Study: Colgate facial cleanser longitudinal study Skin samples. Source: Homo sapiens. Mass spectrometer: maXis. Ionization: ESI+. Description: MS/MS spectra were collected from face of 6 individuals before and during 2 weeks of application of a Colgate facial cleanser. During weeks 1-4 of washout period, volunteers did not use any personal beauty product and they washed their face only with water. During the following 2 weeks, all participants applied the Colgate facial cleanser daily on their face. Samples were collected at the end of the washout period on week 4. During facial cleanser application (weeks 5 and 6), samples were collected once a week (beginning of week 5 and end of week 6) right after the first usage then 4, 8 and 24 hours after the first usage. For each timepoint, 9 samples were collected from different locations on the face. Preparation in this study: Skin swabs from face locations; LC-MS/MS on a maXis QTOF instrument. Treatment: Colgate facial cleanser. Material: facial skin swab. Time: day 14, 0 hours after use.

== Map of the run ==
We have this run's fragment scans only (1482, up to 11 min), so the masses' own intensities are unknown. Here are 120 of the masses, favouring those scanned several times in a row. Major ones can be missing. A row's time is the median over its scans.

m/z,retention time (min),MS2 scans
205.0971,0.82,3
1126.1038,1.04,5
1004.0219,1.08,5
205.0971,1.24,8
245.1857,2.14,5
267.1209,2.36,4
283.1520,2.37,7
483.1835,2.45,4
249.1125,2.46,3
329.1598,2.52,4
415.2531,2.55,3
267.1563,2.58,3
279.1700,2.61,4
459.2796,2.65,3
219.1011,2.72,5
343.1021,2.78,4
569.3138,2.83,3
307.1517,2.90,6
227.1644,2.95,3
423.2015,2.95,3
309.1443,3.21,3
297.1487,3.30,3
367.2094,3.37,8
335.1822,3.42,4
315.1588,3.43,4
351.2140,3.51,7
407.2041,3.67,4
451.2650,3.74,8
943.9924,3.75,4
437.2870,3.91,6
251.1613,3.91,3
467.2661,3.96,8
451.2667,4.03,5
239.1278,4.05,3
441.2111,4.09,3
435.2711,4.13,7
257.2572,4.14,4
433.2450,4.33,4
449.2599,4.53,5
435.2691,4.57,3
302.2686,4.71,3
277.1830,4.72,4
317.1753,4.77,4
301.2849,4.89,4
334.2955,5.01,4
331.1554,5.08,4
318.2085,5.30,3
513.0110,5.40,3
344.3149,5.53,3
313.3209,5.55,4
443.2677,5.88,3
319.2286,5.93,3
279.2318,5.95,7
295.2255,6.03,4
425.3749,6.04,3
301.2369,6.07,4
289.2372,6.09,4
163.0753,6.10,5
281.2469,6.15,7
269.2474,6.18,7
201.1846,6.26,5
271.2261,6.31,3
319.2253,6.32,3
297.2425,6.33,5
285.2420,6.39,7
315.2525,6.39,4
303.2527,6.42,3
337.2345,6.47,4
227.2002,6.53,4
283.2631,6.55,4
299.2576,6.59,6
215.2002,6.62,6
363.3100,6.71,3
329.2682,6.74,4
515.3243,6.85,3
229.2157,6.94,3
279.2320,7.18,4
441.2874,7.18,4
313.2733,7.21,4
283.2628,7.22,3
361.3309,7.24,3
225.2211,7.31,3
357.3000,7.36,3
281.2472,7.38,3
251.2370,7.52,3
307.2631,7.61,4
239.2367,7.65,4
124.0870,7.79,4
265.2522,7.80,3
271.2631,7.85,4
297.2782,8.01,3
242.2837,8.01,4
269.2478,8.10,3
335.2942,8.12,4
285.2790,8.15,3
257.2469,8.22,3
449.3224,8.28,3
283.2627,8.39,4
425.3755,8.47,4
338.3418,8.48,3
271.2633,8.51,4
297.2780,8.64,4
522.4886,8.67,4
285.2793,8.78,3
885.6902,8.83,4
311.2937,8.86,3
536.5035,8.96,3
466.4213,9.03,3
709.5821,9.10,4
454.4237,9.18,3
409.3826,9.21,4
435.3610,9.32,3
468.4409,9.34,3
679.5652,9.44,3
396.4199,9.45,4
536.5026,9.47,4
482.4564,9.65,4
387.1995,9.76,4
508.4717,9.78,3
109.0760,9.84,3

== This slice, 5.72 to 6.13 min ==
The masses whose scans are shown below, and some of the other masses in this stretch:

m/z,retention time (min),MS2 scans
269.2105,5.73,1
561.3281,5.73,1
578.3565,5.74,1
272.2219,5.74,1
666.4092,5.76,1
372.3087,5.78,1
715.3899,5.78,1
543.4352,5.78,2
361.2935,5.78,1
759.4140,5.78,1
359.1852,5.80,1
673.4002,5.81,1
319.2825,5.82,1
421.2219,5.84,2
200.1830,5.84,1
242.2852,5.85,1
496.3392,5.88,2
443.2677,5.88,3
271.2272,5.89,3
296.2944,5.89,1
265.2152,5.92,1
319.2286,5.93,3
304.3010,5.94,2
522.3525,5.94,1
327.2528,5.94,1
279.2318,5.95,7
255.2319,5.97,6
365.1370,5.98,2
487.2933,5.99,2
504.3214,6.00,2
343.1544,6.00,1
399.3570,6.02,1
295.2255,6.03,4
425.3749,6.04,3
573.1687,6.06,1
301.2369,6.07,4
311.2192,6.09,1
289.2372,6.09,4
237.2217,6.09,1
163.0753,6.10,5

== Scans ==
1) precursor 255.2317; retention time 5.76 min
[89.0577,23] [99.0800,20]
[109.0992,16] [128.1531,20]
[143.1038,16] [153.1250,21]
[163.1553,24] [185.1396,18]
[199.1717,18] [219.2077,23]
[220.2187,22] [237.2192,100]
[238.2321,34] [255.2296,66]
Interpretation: Likely formula C16H30O2 ([M+H]+, ion C16H31O2+).

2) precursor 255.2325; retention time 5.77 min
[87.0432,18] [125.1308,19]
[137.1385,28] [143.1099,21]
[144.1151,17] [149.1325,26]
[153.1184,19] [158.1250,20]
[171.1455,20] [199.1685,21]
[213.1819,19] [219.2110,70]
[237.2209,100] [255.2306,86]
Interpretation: Likely formula C16H30O2 ([M+H]+, ion C16H31O2+).

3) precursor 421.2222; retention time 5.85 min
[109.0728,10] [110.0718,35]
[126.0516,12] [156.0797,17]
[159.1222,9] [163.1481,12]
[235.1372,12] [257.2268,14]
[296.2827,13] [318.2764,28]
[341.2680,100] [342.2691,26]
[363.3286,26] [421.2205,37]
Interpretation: Tentative composition C18H38NaO7S+.
Assigned peaks:
- 163.1481 C12H19+
- 235.1372 C11H23O3S+
- 341.2680 C18H38NaO4+
- 421.2205 C18H38NaO7S+ (precursor)
Structure candidates for C18H38O7S [M+Na]+, most likely first:
- 39% 2-[2-(2-dodecoxyethoxy)ethoxy]ethyl hydrogen sulfate, CCCCCCCCCCCCOCCOCCOCCOS(=O)(=O)O
- 61% not listed

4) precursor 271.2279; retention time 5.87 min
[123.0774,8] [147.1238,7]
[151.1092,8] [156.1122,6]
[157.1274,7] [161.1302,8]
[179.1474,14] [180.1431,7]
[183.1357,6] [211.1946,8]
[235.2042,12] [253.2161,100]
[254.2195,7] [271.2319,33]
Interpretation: Likely formula C16H30O3 ([M+H]+, ion C16H31O3+). This scan alone may not settle the call.
Assigned peaks:
- 235.2042 C16H27O+
- 253.2161 C16H29O2+

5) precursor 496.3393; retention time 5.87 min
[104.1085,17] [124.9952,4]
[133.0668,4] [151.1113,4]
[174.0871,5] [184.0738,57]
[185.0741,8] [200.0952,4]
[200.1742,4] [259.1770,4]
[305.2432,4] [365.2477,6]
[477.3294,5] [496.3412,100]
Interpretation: Composition C24H51NO7P+; not identified further. Likely class: Glycerophospholipids.
Assigned peaks:
- 151.1113 C10H15O+
- 184.0738 C5H15NO4P+
- 496.3412 C24H51NO7P+ (precursor)

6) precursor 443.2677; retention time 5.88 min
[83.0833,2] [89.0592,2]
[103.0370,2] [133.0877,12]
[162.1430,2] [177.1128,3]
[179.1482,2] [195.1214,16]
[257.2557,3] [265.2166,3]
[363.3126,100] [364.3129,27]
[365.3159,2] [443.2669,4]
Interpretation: Tentatively CCCCCCCCCCCCOCCOCCOCCOCCOS(=O)(=O)O or a related isomer (C20H42O8S, [M+H]+). This scan alone may not settle the call.
Assigned peaks:
- 363.3126 C20H43O5+
- 443.2669 C20H43O8S+ (precursor)

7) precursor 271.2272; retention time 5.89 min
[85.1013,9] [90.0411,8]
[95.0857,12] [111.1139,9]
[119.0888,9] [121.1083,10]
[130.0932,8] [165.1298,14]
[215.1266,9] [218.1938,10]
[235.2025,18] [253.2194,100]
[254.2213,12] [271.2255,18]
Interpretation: Composition C16H31O3+; not identified further. This scan alone may not settle the call.

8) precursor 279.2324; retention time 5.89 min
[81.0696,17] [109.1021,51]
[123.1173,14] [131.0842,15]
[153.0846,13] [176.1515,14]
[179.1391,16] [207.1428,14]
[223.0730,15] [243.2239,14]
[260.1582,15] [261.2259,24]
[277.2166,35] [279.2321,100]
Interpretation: Likely formula C18H30O2 ([M+H]+, ion C18H31O2+).

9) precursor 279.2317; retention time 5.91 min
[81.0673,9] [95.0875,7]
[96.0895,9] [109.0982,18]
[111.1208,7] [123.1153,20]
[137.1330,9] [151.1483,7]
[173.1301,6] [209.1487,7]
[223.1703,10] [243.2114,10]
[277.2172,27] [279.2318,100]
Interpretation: Composition C18H31O2+; not identified further.

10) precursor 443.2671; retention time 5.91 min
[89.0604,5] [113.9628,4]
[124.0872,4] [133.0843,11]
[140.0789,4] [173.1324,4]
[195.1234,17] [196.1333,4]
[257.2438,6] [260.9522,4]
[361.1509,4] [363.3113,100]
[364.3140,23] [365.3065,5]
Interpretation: Tentatively CCCCCCCCCCCCOCCOCCOCCOCCOS(=O)(=O)O or a related isomer (C20H42O8S, [M+H]+). This scan alone may not settle the call.
Assigned peaks:
- 89.0604 C4H9O2+
- 173.1324 C13H17+
- 195.1234 C8H19O5+
- 363.3113 C20H43O5+

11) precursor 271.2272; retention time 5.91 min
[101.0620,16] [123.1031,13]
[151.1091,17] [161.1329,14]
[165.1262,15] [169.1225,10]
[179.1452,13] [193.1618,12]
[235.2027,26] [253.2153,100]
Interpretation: Likely formula C16H30O3 ([M+H]+, ion C16H31O3+).

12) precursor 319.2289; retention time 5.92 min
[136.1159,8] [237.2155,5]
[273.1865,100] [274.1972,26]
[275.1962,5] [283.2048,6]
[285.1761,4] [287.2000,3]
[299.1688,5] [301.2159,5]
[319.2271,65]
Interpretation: Likely formula C20H30O3 ([M+H]+, ion C20H31O3+). This scan alone may not settle the call.
Assigned peaks:
- 273.1865 C18H25O2+
- 283.2048 C20H27O+
- 301.2159 C20H29O2+
- 319.2271 C20H31O3+ (precursor)
Structure candidates for C20H30O3 [M+H]+, most likely first:
- 14% ethyl 8-(4-tert-butylphenyl)-8-oxooctanoate, CCOC(=O)CCCCCCC(=O)c1ccc(C(C)(C)C)cc1
- 8% ethyl 7-oxo-7-(4-pentylphenyl)heptanoate, CCCCCc1ccc(C(=O)CCCCCC(=O)OCC)cc1
- 78% not listed

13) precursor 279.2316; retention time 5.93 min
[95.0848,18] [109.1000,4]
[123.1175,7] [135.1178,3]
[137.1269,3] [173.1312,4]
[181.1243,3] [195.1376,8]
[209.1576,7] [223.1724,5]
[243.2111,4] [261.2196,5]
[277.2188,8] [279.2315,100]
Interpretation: Composition C18H31O2+; not identified further.
Assigned peaks:
- 95.0848 C7H11+
- 109.1000 C8H13+
- 123.1175 C9H15+
- 135.1178 C10H15+
- 195.1376 C12H19O2+
- 243.2111 C18H27+
- 261.2196 C18H29O+
- 279.2315 C18H31O2+ (precursor)

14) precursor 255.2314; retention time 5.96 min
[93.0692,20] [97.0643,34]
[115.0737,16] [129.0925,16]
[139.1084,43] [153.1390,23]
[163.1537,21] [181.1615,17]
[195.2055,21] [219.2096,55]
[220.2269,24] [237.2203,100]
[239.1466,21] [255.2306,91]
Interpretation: Likely formula C16H30O2 ([M+H]+, ion C16H31O2+).

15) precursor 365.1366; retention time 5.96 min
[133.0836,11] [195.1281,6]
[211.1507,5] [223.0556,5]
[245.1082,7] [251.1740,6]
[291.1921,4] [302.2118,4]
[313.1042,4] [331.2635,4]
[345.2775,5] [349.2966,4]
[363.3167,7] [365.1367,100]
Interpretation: Tentative composition C20H22NaO5+. Another ion of the same compound would help confirm this.

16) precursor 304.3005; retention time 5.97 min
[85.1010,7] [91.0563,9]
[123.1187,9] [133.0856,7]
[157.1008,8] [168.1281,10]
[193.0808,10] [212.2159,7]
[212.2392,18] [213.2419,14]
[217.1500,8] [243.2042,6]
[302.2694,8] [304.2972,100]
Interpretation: Tentative composition C21H38N+.

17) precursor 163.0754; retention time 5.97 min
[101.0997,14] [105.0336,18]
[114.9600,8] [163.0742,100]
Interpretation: Likely formula C10H10O2 ([M+H]+, ion C10H11O2+).

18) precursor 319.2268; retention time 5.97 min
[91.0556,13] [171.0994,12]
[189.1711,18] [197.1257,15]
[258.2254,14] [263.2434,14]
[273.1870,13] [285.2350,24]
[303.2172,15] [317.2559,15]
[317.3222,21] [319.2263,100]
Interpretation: Tentative composition C20H31O3+. This scan alone may not settle the call.

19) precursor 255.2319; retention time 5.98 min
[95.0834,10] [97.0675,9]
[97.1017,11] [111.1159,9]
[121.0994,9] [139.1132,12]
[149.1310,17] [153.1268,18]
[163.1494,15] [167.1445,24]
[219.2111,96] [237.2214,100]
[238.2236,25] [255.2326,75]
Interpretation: Composition C16H31O2+; not identified further.
Assigned peaks:
- 97.1017 C7H13+
- 111.1159 C8H15+
- 153.1268 C10H17O+
- 219.2111 C16H27+
- 237.2214 C16H29O+
- 255.2326 C16H31O2+ (precursor)

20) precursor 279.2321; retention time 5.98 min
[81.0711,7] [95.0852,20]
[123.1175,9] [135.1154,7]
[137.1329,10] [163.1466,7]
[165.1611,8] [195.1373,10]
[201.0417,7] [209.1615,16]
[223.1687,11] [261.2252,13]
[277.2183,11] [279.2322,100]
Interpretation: A weak lead: FA 18:3, C18H30O2, [M+H]+.

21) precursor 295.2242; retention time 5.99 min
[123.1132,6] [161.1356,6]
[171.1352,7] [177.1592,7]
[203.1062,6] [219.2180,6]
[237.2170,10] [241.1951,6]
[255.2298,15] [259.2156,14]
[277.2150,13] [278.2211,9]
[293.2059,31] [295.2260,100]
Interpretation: Composition C18H31O3+; not identified further. This scan alone may not settle the call.

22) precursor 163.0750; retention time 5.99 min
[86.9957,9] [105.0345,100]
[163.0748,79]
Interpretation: Tentative composition C10H11O2+. This scan alone may not settle the call.
Assigned peaks:
- 105.0345 C7H5O+
- 163.0748 C10H11O2+ (precursor)
Structure candidates for C10H10O2 [M+H]+, most likely first:
- 11% Allyl benzoate, C=CCOC(=O)c1ccccc1
- 8% Benzoylacetone, CC(=O)CC(=O)c1ccccc1
- 3% cyclopropyl benzoate, O=C(OC1CC1)c1ccccc1
- 78% not listed

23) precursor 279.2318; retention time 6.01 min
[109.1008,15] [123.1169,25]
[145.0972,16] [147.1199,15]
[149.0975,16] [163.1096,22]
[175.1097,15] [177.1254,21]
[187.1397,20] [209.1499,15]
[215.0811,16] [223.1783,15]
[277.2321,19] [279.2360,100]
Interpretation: By mass alone: 123.1169 C9H15+, 109.1008 C8H13+.

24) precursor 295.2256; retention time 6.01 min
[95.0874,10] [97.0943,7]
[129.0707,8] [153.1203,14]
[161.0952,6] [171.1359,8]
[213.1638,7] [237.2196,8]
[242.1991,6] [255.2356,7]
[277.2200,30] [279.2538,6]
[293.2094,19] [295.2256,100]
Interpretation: Tentative composition C18H31O3+.

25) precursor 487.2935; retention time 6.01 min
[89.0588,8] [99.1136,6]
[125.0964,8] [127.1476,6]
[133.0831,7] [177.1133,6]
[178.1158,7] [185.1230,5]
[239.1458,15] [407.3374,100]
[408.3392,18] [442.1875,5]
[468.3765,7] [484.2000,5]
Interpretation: Tentative composition C30H44ClO3+. This scan alone may not settle the call. Some main peaks are unassigned, so the spectrum may be mixed.

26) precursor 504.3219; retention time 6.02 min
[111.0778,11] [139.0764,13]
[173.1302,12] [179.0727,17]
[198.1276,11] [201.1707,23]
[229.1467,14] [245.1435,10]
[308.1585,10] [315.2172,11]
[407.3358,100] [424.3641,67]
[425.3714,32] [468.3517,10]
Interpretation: Tentative composition C22H50NO9S+. This scan alone may not settle the call.
Assigned peaks:
- 139.0764 C8H11O2+
- 179.0727 C7H15O3S+
- 198.1276 C14H16N+
- 407.3358 C22H47O6+

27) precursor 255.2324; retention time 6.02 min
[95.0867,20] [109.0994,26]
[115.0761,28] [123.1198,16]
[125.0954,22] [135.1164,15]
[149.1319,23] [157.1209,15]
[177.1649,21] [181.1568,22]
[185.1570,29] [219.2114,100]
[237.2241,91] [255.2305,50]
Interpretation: Likely formula C16H30O2 ([M+H]+, ion C16H31O2+).

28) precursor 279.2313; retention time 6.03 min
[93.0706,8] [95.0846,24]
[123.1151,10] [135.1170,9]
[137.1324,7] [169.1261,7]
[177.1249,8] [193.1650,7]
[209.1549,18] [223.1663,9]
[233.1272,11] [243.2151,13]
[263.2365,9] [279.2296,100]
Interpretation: Composition C18H31O2+; not identified further.

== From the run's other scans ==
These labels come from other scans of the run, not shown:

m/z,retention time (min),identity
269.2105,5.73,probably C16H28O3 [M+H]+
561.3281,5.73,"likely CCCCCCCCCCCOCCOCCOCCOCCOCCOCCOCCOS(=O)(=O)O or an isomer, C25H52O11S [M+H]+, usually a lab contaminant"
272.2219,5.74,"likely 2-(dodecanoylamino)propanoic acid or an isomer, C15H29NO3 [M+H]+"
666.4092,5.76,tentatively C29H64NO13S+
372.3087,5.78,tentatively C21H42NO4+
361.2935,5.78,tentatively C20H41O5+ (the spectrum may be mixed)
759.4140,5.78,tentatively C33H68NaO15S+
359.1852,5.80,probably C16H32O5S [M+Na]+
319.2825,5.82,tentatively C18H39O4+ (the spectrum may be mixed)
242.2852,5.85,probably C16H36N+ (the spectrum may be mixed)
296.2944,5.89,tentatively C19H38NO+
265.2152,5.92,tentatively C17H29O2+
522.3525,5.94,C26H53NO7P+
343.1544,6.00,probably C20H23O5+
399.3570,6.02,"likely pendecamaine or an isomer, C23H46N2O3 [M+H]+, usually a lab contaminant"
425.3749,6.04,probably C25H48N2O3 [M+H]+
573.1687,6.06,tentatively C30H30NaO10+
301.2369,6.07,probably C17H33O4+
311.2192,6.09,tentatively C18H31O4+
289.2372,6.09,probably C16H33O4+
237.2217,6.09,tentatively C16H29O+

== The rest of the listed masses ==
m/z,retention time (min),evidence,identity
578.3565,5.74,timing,"probably [M+NH4]+ of the molecule that gives 561.3281 (likely CCCCCCCCCCCOCCOCCOCCOCCOCCOCCOCCOS(=O)(=O)O or an isomer), usually a lab contaminant"
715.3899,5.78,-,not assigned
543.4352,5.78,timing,probably [2M+H]+ of the molecule that gives 272.2219 (likely 2-(dodecanoylamino)propanoic acid or an isomer)
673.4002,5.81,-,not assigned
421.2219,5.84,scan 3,tentatively C18H38NaO7S+
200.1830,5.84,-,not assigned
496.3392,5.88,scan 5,C24H51NO7P+
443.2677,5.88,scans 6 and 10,"tentatively CCCCCCCCCCCCOCCOCCOCCOCCOS(=O)(=O)O or an isomer, C20H42O8S [M+H]+, usually a lab contaminant"
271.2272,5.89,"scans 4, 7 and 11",probably C16H30O3 [M+H]+
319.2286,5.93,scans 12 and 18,probably C20H30O3 [M+H]+
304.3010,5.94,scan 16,tentatively C21H38N+
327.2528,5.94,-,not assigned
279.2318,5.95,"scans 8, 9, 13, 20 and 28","tentatively FA 18:3, C18H30O2 [M+H]+"
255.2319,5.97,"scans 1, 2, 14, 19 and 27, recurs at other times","probably C16H30O2 [M+H]+ (perhaps background, or a peak's tail)"
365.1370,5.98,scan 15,tentatively C20H22NaO5+
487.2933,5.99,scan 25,tentatively C30H44ClO3+ (the spectrum may be mixed)
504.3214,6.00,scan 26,tentatively C22H50NO9S+
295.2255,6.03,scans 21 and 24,probably C18H31O3+
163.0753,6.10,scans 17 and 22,probably C10H10O2 [M+H]+

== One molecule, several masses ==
- At 5.73 min, 2 masses probably come from one molecule, likely CCCCCCCCCCCOCCOCCOCCOCCOCCOCCOCCOS(=O)(=O)O or an isomer (C25H52O11S), usually a lab contaminant: 561.3281 [M+H]+ and 578.3565 [M+NH4]+.
- At 5.74 min, 2 masses probably come from one molecule, likely 2-(dodecanoylamino)propanoic acid or an isomer (C15H29NO3): 272.2219 [M+H]+ and 543.4352 [2M+H]+.